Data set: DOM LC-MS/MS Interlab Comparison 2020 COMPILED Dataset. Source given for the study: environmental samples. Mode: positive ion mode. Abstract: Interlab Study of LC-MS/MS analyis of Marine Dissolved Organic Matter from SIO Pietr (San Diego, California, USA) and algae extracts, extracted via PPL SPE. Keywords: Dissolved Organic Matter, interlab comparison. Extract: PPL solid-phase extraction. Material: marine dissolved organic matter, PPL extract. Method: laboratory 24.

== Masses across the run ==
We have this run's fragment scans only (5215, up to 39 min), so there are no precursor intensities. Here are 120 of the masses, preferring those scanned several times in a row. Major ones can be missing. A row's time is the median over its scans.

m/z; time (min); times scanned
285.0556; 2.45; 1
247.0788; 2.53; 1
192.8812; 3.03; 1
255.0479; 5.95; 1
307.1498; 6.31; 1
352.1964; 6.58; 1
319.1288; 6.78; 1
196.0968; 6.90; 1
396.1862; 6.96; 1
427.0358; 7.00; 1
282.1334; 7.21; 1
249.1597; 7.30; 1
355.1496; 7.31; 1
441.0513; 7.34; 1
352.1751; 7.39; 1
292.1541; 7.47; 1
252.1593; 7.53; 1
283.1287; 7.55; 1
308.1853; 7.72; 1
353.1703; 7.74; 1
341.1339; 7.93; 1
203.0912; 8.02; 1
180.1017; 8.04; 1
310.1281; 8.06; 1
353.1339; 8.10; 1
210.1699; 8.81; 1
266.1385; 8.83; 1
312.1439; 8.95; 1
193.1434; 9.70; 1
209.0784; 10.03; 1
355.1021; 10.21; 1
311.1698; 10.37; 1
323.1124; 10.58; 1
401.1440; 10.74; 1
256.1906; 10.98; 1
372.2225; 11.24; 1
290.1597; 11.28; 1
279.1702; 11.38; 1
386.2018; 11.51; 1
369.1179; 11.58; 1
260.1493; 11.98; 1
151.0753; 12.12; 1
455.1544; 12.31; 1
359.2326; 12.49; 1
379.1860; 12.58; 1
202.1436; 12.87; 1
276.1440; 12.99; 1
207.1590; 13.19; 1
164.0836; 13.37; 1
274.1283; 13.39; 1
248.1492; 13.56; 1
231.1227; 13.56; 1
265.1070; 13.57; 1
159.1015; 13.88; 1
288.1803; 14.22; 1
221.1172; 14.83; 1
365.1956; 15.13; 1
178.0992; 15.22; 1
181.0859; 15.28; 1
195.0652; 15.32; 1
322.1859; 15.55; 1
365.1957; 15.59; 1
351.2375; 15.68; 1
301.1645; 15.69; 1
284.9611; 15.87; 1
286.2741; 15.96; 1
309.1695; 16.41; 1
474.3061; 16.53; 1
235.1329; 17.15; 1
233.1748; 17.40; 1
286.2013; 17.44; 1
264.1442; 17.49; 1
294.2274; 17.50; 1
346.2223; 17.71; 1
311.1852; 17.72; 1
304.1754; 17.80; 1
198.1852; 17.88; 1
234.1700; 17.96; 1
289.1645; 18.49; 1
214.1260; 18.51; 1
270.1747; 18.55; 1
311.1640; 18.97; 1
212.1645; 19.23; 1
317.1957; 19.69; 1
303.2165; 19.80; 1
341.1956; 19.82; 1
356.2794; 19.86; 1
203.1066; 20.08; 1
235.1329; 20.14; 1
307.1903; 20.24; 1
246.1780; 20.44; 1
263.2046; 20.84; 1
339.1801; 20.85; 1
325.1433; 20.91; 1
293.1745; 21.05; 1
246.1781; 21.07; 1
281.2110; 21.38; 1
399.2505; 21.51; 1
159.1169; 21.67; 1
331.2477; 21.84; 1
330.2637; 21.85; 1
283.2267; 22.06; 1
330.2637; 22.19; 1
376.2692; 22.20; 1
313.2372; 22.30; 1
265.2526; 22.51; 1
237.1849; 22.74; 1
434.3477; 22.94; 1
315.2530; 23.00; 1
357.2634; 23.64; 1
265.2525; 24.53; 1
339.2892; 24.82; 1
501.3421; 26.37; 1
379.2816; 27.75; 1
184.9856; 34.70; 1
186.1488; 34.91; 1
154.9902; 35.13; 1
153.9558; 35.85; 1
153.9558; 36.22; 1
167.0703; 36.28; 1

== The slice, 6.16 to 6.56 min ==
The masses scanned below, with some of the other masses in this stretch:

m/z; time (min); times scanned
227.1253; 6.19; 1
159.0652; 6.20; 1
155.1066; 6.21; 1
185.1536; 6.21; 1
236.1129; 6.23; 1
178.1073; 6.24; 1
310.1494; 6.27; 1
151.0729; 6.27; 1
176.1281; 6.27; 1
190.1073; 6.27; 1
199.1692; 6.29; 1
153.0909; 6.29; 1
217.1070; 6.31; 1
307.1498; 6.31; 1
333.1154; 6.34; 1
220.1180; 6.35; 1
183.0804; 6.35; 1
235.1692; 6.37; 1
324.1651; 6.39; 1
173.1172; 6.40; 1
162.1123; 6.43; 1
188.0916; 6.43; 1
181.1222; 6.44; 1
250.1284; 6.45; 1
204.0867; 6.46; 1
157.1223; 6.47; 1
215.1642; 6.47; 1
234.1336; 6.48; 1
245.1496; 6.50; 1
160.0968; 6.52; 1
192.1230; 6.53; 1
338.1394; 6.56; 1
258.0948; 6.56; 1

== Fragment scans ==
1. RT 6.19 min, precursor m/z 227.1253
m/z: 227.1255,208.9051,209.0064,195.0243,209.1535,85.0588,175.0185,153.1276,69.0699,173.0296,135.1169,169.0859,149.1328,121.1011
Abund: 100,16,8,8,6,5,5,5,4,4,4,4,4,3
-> Tentative composition C10H20NaO4+. This ion alone may not settle the call.

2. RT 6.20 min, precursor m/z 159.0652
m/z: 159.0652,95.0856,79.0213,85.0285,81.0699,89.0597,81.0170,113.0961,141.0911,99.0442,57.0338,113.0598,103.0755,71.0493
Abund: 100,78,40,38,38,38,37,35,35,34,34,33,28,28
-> Ion formula C7H11O4+; adduct and structure open. Possibly formed in the source.
Peaks:
- 57.0338 = C3H5O+
- 71.0493 = C4H7O+ loss of C3H4O3
- 81.0699 = C6H9+ loss of CH2O4
- 85.0285 = C4H5O2+ loss of C3H6O2
- 89.0597 = C4H9O2+ loss of C3H2O2
- 99.0442 = C5H7O2+ loss of C2H4O2
- 103.0755 = C5H11O2+ loss of C2O2
- 113.0598 = C6H9O2+ loss of CH2O2
- 159.0652 = precursor

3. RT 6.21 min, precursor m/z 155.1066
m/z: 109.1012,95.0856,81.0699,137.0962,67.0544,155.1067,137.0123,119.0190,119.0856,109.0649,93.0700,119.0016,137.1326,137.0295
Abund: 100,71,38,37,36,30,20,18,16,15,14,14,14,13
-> C9H15O2+; most likely C9H14O2 as [M+H]+. No structure assigned.
Possible structures for C9H14O2 [M+H]+ (probability):
- 5-pent-1-enyloxolan-2-one, CCCC=CC1CCC(=O)O1, p=0.18
- not listed, p=0.82
Peaks:
- 67.0544 = C5H7+ loss of C4H8O2
- 81.0699 = C6H9+ loss of C3H6O2
- 93.0700 = C7H9+ loss of C2H6O2
- 95.0856 = C7H11+ loss of C2H4O2
- 109.0649 = C7H9O+ loss of C2H6O
- 109.1012 = C8H13+ loss of CH2O2
- 119.0856 = C9H11+ loss of 2 H2O
- 137.0962 = C9H13O+ loss of H2O
- 155.1067 = precursor

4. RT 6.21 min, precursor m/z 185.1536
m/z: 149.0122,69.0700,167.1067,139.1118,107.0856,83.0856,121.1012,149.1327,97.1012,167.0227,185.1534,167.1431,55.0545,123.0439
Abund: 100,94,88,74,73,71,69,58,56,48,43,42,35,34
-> Ion formula C11H21O2+; adduct and structure open.
Peaks:
- 55.0545 = C4H7+
- 69.0700 = C5H9+
- 83.0856 = C6H11+
- 97.1012 = C7H13+ loss of C4H8O2
- 107.0856 = C8H11+
- 121.1012 = C9H13+
- 139.1118 = C9H15O+ loss of C2H6O
- 149.1327 = C11H17+ loss of 2 H2O
- 167.1431 = C11H19O+ loss of H2O
- 185.1534 = precursor

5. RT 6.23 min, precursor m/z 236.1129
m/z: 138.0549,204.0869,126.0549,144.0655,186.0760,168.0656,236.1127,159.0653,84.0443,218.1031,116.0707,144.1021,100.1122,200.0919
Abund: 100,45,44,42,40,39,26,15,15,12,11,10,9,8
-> C9H18NO6+; most likely C9H17NO6 as [M+H]+. No structure assigned.
Possible structures for C9H17NO6 [M+H]+ (probability):
- COC1C(O)C(CO)OC(O)C1NC(C)=O, p=0.13
- Methyl 2-acetamido-2-deoxy-glucopyranoside, COC1OC(CO)C(O)C(O)C1NC(C)=O, p=0.10
- not listed, p=0.77
Peaks:
- 84.0443 = C4H6NO+
- 100.1122 = C6H14N+
- 116.0707 = C5H10NO2+
- 126.0549 = C6H8NO2+
- 138.0549 = C7H8NO2+
- 144.0655 = C6H10NO3+ loss of C3H8O3
- 144.1021 = C7H14NO2+ loss of C2H4O4
- 159.0653 = C7H11O4+ loss of C2H7NO2
- 168.0656 = C8H10NO3+
- 186.0760 = C8H12NO4+
- 200.0919 = C9H14NO4+ loss of 2 H2O
- 204.0869 = C8H14NO5+ loss of CH4O
- 218.1031 = C9H16NO5+ loss of H2O
- 236.1127 = precursor

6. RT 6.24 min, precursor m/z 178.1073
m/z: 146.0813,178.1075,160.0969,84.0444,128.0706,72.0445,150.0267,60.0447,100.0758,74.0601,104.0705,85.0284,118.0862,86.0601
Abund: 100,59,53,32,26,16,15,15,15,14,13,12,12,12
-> C7H16NO4+; most likely C7H15NO4 as [M+H]+. No structure assigned. Likely class: Organooxygen compounds.
Peaks:
- 60.0447 = C2H6NO+
- 72.0445 = C3H6NO+
- 74.0601 = C3H8NO+
- 84.0444 = C4H6NO+
- 85.0284 = C4H5O2+
- 86.0601 = C4H8NO+ loss of C3H8O3
- 100.0758 = C5H10NO+ loss of C2H6O3
- 104.0705 = C4H10NO2+ loss of C3H6O2
- 118.0862 = C5H12NO2+ loss of C2H4O2
- 128.0706 = C6H10NO2+
- 146.0813 = C6H12NO3+ loss of CH4O
- 160.0969 = C7H14NO3+ loss of H2O
- 178.1075 = precursor

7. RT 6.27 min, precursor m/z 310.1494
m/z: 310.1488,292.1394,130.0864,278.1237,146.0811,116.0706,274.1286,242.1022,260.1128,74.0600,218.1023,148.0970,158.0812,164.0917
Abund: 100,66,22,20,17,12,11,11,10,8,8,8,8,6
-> C12H24NO8+; most likely C12H23NO8 as [M+H]+. No structure assigned.
Peaks:
- 74.0600 = C3H8NO+
- 116.0706 = C5H10NO2+
- 130.0864 = C6H12NO2+
- 146.0811 = C6H12NO3+
- 148.0970 = C6H14NO3+
- 158.0812 = C7H12NO3+
- 164.0917 = C6H14NO4+
- 218.1023 = C9H16NO5+ loss of C3H8O3
- 242.1022 = C11H16NO5+
- 260.1128 = C11H18NO6+
- 274.1286 = C12H20NO6+ loss of 2 H2O
- 278.1237 = C11H20NO7+ loss of CH4O
- 292.1394 = C12H22NO7+ loss of H2O
- 310.1488 = precursor

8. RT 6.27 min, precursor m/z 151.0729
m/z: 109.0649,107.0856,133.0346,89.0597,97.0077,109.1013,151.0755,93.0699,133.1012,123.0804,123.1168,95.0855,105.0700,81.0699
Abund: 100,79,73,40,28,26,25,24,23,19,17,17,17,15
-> Ion formula C9H11O2+; adduct and structure open.
Peaks:
- 81.0699 = C6H9+ loss of C3H2O2
- 93.0699 = C7H9+ loss of C2H2O2
- 95.0855 = C7H11+ loss of C2O2
- 105.0700 = C8H9+ loss of CH2O2
- 107.0856 = C8H11+ loss of CO2
- 109.0649 = C7H9O+ loss of C2H2O
- 123.0804 = C8H11O+ loss of CO
- 151.0755 = precursor

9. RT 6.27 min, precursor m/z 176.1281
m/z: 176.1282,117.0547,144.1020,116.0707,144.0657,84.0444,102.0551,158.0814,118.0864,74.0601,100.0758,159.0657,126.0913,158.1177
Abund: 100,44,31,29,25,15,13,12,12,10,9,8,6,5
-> C8H18NO3+; most likely C8H17NO3 as [M+H]+. No structure assigned.
Peaks:
- 74.0601 = C3H8NO+
- 84.0444 = C4H6NO+
- 100.0758 = C5H10NO+ loss of C3H8O2
- 102.0551 = C4H8NO2+ loss of C4H10O
- 116.0707 = C5H10NO2+ loss of C3H8O
- 117.0547 = C5H9O3+ loss of C3H9N
- 118.0864 = C5H12NO2+ loss of C3H6O
- 126.0913 = C7H12NO+
- 144.1020 = C7H14NO2+ loss of CH4O
- 158.1177 = C8H16NO2+ loss of H2O
- 176.1282 = precursor

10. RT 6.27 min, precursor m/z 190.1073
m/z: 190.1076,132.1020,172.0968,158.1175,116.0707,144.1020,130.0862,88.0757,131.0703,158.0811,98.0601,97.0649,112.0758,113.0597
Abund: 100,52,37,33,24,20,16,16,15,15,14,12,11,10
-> Ion formula C8H16NO4+; adduct and structure open.
Peaks:
- 88.0757 = C4H10NO+
- 97.0649 = C6H9O+ loss of C2H7NO3
- 98.0601 = C5H8NO+ loss of C3H8O3
- 112.0758 = C6H10NO+ loss of C2H6O3
- 113.0597 = C6H9O2+ loss of C2H7NO2
- 116.0707 = C5H10NO2+ loss of C3H6O2
- 130.0862 = C6H12NO2+ loss of C2H4O2
- 131.0703 = C6H11O3+ loss of C2H5NO
- 132.1020 = C6H14NO2+ loss of C2H2O2
- 144.1020 = C7H14NO2+ loss of CH2O2
- 158.0811 = C7H12NO3+ loss of CH4O
- 172.0968 = C8H14NO3+ loss of H2O
- 190.1076 = precursor

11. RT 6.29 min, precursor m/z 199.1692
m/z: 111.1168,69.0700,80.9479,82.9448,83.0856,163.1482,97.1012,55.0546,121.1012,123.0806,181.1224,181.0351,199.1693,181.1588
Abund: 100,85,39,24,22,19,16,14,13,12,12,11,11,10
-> Ion formula C12H23O2+; adduct and structure open.
Peaks:
- 55.0546 = C4H7+
- 69.0700 = C5H9+
- 83.0856 = C6H11+
- 97.1012 = C7H13+
- 111.1168 = C8H15+ loss of C4H8O2
- 121.1012 = C9H13+
- 163.1482 = C12H19+ loss of 2 H2O
- 181.1588 = C12H21O+ loss of H2O
- 199.1693 = precursor

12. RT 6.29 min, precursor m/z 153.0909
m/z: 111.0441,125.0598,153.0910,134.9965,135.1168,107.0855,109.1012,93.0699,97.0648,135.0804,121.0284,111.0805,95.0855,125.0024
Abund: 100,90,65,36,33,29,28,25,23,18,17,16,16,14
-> Ion formula C9H13O2+; adduct and structure open.
Peaks:
- 93.0699 = C7H9+ loss of C2H4O2
- 95.0855 = C7H11+ loss of C2H2O2
- 97.0648 = C6H9O+ loss of C3H4O
- 107.0855 = C8H11+ loss of CH2O2
- 109.1012 = C8H13+ loss of CO2
- 111.0441 = C6H7O2+ loss of C3H6
- 111.0805 = C7H11O+ loss of C2H2O
- 125.0598 = C7H9O2+ loss of C2H4
- 135.0804 = C9H11O+ loss of H2O
- 153.0910 = precursor

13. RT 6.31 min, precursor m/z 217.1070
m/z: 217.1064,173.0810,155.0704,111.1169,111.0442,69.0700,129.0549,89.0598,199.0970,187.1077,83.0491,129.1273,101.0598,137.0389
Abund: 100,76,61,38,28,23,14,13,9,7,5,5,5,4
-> C10H17O5+; most likely C10H16O5 as [M+H]+. No structure assigned.
Possible structures (probability):
- Lactone G (AA-DEG), O=C1CCCCC(=O)OCCOCCO1 as [M+H]+, p=0.32
- bis(2-hydroxyethyl) hexanedioate, O=C(CCCCC(=O)OCCO)OCCO as [M+H-H2O]+, p=0.08
- not listed, p=0.60
Peaks:
- 69.0700 = C5H9+
- 83.0491 = C5H7O+
- 89.0598 = C4H9O2+
- 101.0598 = C5H9O2+
- 111.0442 = C6H7O2+
- 111.1169 = C8H15+
- 129.0549 = C6H9O3+ loss of C4H8O2
- 129.1273 = C8H17O+ loss of C2O4
- 155.0704 = C8H11O3+ loss of C2H6O2
- 173.0810 = C8H13O4+ loss of C2H4O
- 199.0970 = C10H15O4+ loss of H2O
- 217.1064 = precursor

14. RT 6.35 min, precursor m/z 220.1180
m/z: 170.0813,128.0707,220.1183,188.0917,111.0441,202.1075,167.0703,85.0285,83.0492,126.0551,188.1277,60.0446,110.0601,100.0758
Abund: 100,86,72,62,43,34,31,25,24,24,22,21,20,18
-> C9H18NO5+; most likely C9H17NO5 as [M+H]+. No structure assigned.
Peaks:
- 60.0446 = C2H6NO+
- 83.0492 = C5H7O+
- 85.0285 = C4H5O2+
- 100.0758 = C5H10NO+
- 110.0601 = C6H8NO+
- 111.0441 = C6H7O2+
- 126.0551 = C6H8NO2+
- 128.0707 = C6H10NO2+ loss of C3H8O3
- 167.0703 = C9H11O3+ loss of 2 H2O + NH3
- 170.0813 = C8H12NO3+
- 188.0917 = C8H14NO4+ loss of CH4O
- 202.1075 = C9H16NO4+ loss of H2O
- 220.1183 = precursor

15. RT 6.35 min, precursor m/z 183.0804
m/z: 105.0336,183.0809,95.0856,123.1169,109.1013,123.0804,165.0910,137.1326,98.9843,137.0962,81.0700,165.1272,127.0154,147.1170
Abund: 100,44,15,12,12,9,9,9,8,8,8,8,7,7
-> C13H11O+; most likely C13H10O as [M+H]+. No structure assigned.
Possible structures for C13H10O [M+H]+ (probability):
- Benzophenone, O=C(c1ccccc1)c1ccccc1, p=0.36
- not listed, p=0.64
Peaks:
- 105.0336 = C7H5O+ loss of C6H6
- 183.0809 = precursor

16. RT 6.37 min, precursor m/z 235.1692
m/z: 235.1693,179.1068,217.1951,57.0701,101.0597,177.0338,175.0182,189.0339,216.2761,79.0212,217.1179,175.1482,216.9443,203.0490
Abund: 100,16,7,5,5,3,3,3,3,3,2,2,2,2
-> Ion formula C15H23O2+; adduct and structure open.
Possible structures for C15H22O2 [M+H]+ (probability):
- 3,5-Di-tert-butylsalicylaldehyde, CC(C)(C)c1cc(C=O)c(O)c(C(C)(C)C)c1, p=0.13
- 3,5-Ditert-butyl-4-hydroxybenzaldehyde, CC(C)(C)c1cc(C=O)cc(C(C)(C)C)c1O, p=0.04
- not listed, p=0.83
Peaks:
- 57.0701 = C4H9+
- 101.0597 = C5H9O2+
- 175.1482 = C13H19+ loss of C2H4O2
- 179.1068 = C11H15O2+ loss of C4H8
- 235.1693 = precursor

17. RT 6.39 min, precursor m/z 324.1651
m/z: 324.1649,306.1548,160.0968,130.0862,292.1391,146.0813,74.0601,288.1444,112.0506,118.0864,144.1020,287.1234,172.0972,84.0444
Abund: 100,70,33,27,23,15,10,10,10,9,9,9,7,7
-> C13H26NO8+; most likely C13H25NO8 as [M+H]+. No structure assigned.
Peaks:
- 74.0601 = C3H8NO+
- 84.0444 = C4H6NO+
- 118.0864 = C5H12NO2+
- 130.0862 = C6H12NO2+
- 144.1020 = C7H14NO2+
- 146.0813 = C6H12NO3+
- 160.0968 = C7H14NO3+
- 172.0972 = C8H14NO3+
- 288.1444 = C13H22NO6+ loss of 2 H2O
- 292.1391 = C12H22NO7+ loss of CH4O
- 306.1548 = C13H24NO7+ loss of H2O
- 324.1649 = precursor

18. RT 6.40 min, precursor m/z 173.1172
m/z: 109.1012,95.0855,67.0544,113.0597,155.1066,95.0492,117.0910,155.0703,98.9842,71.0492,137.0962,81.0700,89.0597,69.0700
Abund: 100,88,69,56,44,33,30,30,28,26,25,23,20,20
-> Ion formula C9H17O3+; adduct and structure open.
Peaks:
- 67.0544 = C5H7+
- 69.0700 = C5H9+
- 71.0492 = C4H7O+
- 81.0700 = C6H9+ loss of C3H8O3
- 89.0597 = C4H9O2+ loss of C5H8O
- 95.0492 = C6H7O+
- 95.0855 = C7H11+ loss of C2H6O3
- 109.1012 = C8H13+ loss of CH2O2 + H2O
- 113.0597 = C6H9O2+ loss of C3H8O
- 117.0910 = C6H13O2+ loss of C3H4O
- 137.0962 = C9H13O+ loss of 2 H2O
- 155.1066 = C9H15O2+ loss of H2O

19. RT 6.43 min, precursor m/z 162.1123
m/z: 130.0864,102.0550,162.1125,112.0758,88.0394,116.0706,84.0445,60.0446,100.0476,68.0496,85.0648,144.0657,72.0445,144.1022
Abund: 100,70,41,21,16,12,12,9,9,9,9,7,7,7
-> Ion formula C7H16NO3+; adduct and structure open.
Peaks:
- 60.0446 = C2H6NO+
- 68.0496 = C4H6N+
- 72.0445 = C3H6NO+ loss of C4H10O2
- 84.0445 = C4H6NO+
- 85.0648 = C5H9O+ loss of C2H7NO2
- 88.0394 = C3H6NO2+ loss of C4H10O
- 102.0550 = C4H8NO2+ loss of C3H8O
- 112.0758 = C6H10NO+
- 116.0706 = C5H10NO2+ loss of C2H6O
- 130.0864 = C6H12NO2+ loss of CH4O
- 144.1022 = C7H14NO2+ loss of H2O
- 162.1125 = precursor

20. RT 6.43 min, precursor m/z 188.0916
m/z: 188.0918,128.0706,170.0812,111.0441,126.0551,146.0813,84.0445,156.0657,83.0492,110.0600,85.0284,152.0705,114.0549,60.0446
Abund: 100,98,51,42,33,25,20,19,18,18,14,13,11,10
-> Ion formula C8H14NO4+; adduct and structure open. Likely class: Organooxygen compounds.
Peaks:
- 60.0446 = C2H6NO+
- 83.0492 = C5H7O+
- 84.0445 = C4H6NO+
- 85.0284 = C4H5O2+
- 110.0600 = C6H8NO+ loss of C2H6O3
- 111.0441 = C6H7O2+ loss of C2H7NO2
- 114.0549 = C5H8NO2+ loss of C3H6O2
- 126.0551 = C6H8NO2+ loss of C2H6O2
- 128.0706 = C6H10NO2+ loss of C2H4O2
- 146.0813 = C6H12NO3+ loss of C2H2O
- 152.0705 = C8H10NO2+ loss of 2 H2O
- 156.0657 = C7H10NO3+ loss of CH4O
- 170.0812 = C8H12NO3+ loss of H2O
- 188.0918 = precursor

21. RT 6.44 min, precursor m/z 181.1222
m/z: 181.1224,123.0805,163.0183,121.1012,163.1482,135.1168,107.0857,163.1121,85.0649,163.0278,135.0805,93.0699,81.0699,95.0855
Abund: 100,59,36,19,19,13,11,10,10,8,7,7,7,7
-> Ion formula C11H17O2+; adduct and structure open.
Possible structures for C11H16O2 [M+H]+ (probability):
- Dihydroactinidiolide, CC1(C)CCCC2(C)OC(=O)C=C12, p=0.09
- CC1=C(C)C2(C)CC(=O)OC2(C)C1, p=0.04
- not listed, p=0.87
Peaks:
- 81.0699 = C6H9+
- 85.0649 = C5H9O+ loss of C6H8O
- 93.0699 = C7H9+ loss of C4H8O2
- 95.0855 = C7H11+ loss of C4H6O2
- 107.0857 = C8H11+ loss of C3H6O2
- 121.1012 = C9H13+ loss of C2H4O2
- 123.0805 = C8H11O+ loss of C3H6O
- 135.0805 = C9H11O+ loss of C2H6O
- 135.1168 = C10H15+ loss of CH2O2
- 163.1121 = C11H15O+ loss of H2O
- 181.1224 = precursor

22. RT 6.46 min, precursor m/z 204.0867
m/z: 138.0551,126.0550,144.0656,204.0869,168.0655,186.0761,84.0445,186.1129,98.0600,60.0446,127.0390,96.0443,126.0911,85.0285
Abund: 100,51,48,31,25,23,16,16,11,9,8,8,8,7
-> Ion formula C8H14NO5+; adduct and structure open.
Peaks:
- 60.0446 = C2H6NO+
- 84.0445 = C4H6NO+
- 85.0285 = C4H5O2+
- 96.0443 = C5H6NO+
- 98.0600 = C5H8NO+
- 126.0550 = C6H8NO2+ loss of C2H6O3
- 126.0911 = C7H12NO+ loss of CH2O4
- 127.0390 = C6H7O3+ loss of C2H7NO2
- 138.0551 = C7H8NO2+
- 144.0656 = C6H10NO3+ loss of C2H4O2
- 168.0655 = C8H10NO3+ loss of 2 H2O
- 186.0761 = C8H12NO4+ loss of H2O
- 204.0869 = precursor

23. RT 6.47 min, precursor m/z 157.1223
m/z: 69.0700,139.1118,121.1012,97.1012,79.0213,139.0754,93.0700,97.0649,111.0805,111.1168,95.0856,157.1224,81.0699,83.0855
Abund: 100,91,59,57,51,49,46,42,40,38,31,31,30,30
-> C9H17O2+; most likely C9H16O2 as [M+H]+. No structure assigned.
Possible structures for C9H16O2 [M+H]+ (probability):
- Delta-nonalactone, CCCCC1CCCC(=O)O1, p=0.10
- not listed, p=0.90
Peaks:
- 69.0700 = C5H9+ loss of C4H8O2
- 81.0699 = C6H9+ loss of C3H8O2
- 83.0855 = C6H11+ loss of C3H6O2
- 93.0700 = C7H9+
- 95.0856 = C7H11+ loss of C2H6O2
- 97.0649 = C6H9O+ loss of C3H8O
- 97.1012 = C7H13+ loss of C2H4O2
- 111.0805 = C7H11O+ loss of C2H6O
- 111.1168 = C8H15+ loss of CH2O2
- 121.1012 = C9H13+ loss of 2 H2O
- 139.1118 = C9H15O+ loss of H2O
- 157.1224 = precursor

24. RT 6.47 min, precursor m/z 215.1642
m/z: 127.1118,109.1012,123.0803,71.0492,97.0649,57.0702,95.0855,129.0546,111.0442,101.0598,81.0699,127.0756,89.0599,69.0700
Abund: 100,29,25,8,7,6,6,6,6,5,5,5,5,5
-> C12H23O3+; most likely C12H22O3 as [M+H]+. No structure assigned.
Peaks:
- 57.0702 = C4H9+
- 69.0700 = C5H9+
- 71.0492 = C4H7O+
- 81.0699 = C6H9+
- 95.0855 = C7H11+
- 97.0649 = C6H9O+
- 101.0598 = C5H9O2+
- 109.1012 = C8H13+
- 111.0442 = C6H7O2+
- 127.0756 = C7H11O2+ loss of C5H12O
- 127.1118 = C8H15O+ loss of C4H8O2
- 129.0546 = C6H9O3+ loss of C6H14

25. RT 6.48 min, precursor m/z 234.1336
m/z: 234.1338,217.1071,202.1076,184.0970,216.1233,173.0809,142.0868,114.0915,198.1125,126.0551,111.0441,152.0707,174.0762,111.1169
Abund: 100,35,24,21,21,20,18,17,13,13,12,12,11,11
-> C10H20NO5+; most likely C10H19NO5 as [M+H]+. No structure assigned.
Peaks:
- 111.0441 = C6H7O2+
- 111.1169 = C8H15+
- 114.0915 = C6H12NO+
- 126.0551 = C6H8NO2+
- 142.0868 = C7H12NO2+ loss of C3H8O3
- 152.0707 = C8H10NO2+
- 173.0809 = C8H13O4+ loss of C2H7NO
- 174.0762 = C7H12NO4+ loss of C3H8O
- 184.0970 = C9H14NO3+
- 198.1125 = C10H16NO3+ loss of 2 H2O
- 202.1076 = C9H16NO4+ loss of CH4O
- 216.1233 = C10H18NO4+ loss of H2O
- 217.1071 = C10H17O5+ loss of NH3
- 234.1338 = precursor

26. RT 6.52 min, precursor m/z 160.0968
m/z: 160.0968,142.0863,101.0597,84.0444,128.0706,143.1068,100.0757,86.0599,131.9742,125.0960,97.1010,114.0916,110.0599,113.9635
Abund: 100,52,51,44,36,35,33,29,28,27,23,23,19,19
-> Ion formula C7H14NO3+; adduct and structure open. Possibly formed in the source.
Peaks:
- 84.0444 = C4H6NO+ loss of C3H8O2
- 86.0599 = C4H8NO+ loss of C3H6O2
- 100.0757 = C5H10NO+ loss of C2H4O2
- 101.0597 = C5H9O2+ loss of C2H5NO
- 110.0599 = C6H8NO+
- 114.0916 = C6H12NO+ loss of CH2O2
- 128.0706 = C6H10NO2+ loss of CH4O
- 142.0863 = C7H12NO2+ loss of H2O
- 160.0968 = precursor

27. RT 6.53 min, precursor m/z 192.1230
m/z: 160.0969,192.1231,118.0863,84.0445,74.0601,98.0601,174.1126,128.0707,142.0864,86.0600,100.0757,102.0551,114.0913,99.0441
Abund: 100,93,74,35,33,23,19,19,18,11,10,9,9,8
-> Ion formula C8H18NO4+; adduct and structure open.
Peaks:
- 74.0601 = C3H8NO+
- 84.0445 = C4H6NO+
- 86.0600 = C4H8NO+
- 98.0601 = C5H8NO+
- 99.0441 = C5H7O2+
- 100.0757 = C5H10NO+ loss of C3H8O3
- 102.0551 = C4H8NO2+ loss of C4H10O2
- 114.0913 = C6H12NO+ loss of C2H6O3
- 118.0863 = C5H12NO2+ loss of C3H6O2
- 128.0707 = C6H10NO2+
- 142.0864 = C7H12NO2+
- 160.0969 = C7H14NO3+ loss of CH4O
- 174.1126 = C8H16NO3+ loss of H2O
- 192.1231 = precursor

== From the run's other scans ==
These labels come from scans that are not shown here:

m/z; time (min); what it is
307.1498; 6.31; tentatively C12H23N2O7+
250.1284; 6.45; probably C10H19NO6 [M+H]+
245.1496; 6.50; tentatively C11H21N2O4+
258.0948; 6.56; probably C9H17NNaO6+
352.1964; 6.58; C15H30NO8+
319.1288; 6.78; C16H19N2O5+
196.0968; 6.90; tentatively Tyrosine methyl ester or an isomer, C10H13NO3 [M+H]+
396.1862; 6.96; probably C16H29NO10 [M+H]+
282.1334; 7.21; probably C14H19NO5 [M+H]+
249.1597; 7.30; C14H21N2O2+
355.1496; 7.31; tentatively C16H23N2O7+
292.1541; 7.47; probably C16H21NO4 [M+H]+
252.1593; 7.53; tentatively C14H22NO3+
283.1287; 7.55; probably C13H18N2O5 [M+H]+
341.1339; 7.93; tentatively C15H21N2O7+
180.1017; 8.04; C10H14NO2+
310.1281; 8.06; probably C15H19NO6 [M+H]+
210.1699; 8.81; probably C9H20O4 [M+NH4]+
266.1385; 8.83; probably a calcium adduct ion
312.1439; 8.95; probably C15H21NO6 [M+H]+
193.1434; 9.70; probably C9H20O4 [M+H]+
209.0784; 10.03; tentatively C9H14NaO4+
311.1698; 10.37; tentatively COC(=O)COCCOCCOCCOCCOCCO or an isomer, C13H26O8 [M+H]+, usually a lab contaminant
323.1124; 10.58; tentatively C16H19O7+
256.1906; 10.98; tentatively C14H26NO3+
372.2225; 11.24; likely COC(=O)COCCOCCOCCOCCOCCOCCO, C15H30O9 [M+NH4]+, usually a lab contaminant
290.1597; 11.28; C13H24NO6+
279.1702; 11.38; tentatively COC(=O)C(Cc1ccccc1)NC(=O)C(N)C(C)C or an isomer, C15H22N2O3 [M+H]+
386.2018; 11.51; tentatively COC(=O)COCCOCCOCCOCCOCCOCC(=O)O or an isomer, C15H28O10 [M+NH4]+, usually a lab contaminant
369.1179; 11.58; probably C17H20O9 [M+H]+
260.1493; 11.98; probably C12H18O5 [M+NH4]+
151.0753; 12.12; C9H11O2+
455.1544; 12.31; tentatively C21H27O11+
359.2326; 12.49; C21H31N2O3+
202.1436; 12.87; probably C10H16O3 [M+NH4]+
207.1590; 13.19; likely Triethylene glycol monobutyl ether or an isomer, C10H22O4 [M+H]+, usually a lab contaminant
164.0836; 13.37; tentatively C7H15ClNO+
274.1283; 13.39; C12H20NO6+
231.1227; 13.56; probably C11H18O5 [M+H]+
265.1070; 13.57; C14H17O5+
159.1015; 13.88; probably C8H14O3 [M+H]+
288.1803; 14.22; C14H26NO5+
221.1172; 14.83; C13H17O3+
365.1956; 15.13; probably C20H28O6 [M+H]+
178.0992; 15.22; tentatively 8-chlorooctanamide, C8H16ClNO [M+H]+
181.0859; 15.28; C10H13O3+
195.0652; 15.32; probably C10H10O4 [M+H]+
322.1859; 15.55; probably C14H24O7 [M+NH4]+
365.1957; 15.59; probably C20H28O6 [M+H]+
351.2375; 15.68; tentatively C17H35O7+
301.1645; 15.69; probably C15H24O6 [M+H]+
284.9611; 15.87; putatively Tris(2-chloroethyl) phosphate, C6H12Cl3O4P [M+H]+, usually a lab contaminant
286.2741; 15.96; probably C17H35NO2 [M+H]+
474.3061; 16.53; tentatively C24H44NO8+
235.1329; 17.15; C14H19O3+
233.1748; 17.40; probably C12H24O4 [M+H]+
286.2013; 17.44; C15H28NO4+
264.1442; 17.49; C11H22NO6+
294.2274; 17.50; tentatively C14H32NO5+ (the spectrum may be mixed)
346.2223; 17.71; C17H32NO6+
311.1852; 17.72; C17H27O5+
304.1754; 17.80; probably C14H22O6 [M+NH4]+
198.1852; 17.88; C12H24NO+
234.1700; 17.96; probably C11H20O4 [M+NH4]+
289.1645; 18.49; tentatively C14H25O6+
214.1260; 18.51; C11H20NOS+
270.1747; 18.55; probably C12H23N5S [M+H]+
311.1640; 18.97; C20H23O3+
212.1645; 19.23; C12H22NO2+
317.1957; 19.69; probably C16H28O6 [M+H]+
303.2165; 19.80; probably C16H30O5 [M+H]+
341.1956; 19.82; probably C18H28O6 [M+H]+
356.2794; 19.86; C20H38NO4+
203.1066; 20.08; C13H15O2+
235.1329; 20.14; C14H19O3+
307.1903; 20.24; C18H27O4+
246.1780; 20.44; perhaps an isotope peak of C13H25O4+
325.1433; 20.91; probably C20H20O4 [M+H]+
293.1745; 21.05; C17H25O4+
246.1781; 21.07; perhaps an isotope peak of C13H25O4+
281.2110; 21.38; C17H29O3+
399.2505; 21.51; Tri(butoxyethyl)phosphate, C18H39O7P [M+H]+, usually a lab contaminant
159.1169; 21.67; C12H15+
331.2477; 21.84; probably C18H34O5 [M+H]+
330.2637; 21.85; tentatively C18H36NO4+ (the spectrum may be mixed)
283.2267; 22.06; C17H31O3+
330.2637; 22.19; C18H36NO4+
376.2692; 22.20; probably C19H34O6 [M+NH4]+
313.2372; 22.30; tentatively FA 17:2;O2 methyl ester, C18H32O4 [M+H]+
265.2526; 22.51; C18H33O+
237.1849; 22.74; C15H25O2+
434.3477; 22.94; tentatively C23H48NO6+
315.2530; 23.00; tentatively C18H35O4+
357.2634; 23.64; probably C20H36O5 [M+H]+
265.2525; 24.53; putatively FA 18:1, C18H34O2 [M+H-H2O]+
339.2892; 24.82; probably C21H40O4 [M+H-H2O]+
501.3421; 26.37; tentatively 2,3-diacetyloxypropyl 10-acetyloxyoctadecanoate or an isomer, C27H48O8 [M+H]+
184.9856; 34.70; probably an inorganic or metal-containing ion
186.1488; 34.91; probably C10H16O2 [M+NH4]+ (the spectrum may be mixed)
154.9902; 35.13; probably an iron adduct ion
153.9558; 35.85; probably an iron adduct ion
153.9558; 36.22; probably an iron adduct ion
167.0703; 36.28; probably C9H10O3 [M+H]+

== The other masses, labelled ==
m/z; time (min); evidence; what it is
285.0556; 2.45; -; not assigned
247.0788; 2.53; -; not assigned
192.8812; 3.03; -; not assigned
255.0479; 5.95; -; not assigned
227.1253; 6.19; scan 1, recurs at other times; tentatively C10H20NaO4+ (perhaps background, or a peak's tail)
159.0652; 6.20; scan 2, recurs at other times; C7H11O4+ (perhaps background, or a peak's tail)
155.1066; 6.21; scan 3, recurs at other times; probably C9H14O2 [M+H]+ (perhaps background, or a peak's tail)
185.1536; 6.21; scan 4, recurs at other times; C11H21O2+ (perhaps background, or a peak's tail)
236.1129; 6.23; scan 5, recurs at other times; probably C9H17NO6 [M+H]+ (perhaps background, or a peak's tail)
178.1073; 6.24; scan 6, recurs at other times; probably C7H15NO4 [M+H]+ (perhaps background, or a peak's tail)
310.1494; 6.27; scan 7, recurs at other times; probably C12H23NO8 [M+H]+ (perhaps background, or a peak's tail)
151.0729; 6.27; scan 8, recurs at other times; C9H11O2+ (perhaps background, or a peak's tail)
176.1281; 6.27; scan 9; probably C8H17NO3 [M+H]+
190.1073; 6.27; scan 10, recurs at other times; C8H16NO4+ (perhaps background, or a peak's tail)
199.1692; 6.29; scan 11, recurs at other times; C12H23O2+ (perhaps background, or a peak's tail)
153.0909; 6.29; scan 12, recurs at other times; C9H13O2+ (perhaps background, or a peak's tail)
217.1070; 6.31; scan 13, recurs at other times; probably C10H16O5 [M+H]+ (perhaps background, or a peak's tail)
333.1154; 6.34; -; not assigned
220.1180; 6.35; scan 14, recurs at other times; probably C9H17NO5 [M+H]+ (perhaps background, or a peak's tail)
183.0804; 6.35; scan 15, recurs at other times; probably C13H10O [M+H]+ (perhaps background, or a peak's tail)
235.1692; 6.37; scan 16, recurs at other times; C15H23O2+ (perhaps background, or a peak's tail)
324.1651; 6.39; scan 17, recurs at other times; probably C13H25NO8 [M+H]+ (perhaps background, or a peak's tail)
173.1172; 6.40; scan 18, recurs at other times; C9H17O3+ (perhaps background, or a peak's tail)
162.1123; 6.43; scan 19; C7H16NO3+
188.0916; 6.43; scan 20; C8H14NO4+
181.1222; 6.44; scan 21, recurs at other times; C11H17O2+ (perhaps background, or a peak's tail)
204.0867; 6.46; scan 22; C8H14NO5+
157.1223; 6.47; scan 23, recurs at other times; probably C9H16O2 [M+H]+ (perhaps background, or a peak's tail)
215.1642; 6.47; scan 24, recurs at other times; probably C12H22O3 [M+H]+ (perhaps background, or a peak's tail)
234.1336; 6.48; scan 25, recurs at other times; probably C10H19NO5 [M+H]+ (perhaps background, or a peak's tail)
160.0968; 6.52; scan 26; C7H14NO3+
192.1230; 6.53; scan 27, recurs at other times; C8H18NO4+ (perhaps background, or a peak's tail)
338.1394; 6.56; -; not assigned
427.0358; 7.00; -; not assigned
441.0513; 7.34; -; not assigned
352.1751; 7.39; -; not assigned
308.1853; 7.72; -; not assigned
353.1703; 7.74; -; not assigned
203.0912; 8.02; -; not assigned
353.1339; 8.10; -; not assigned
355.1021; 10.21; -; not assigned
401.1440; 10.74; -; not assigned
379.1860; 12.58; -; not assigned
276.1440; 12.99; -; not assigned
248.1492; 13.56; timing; probably [M+NH4]+ of the molecule that gives 231.1227 (C11H18O5)
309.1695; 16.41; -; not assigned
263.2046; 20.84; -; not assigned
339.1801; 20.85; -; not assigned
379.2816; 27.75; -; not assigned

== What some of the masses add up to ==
- At 13.56 min, 2 masses probably come from one molecule, C11H18O5: 231.1227 [M+H]+ and 248.1492 [M+NH4]+.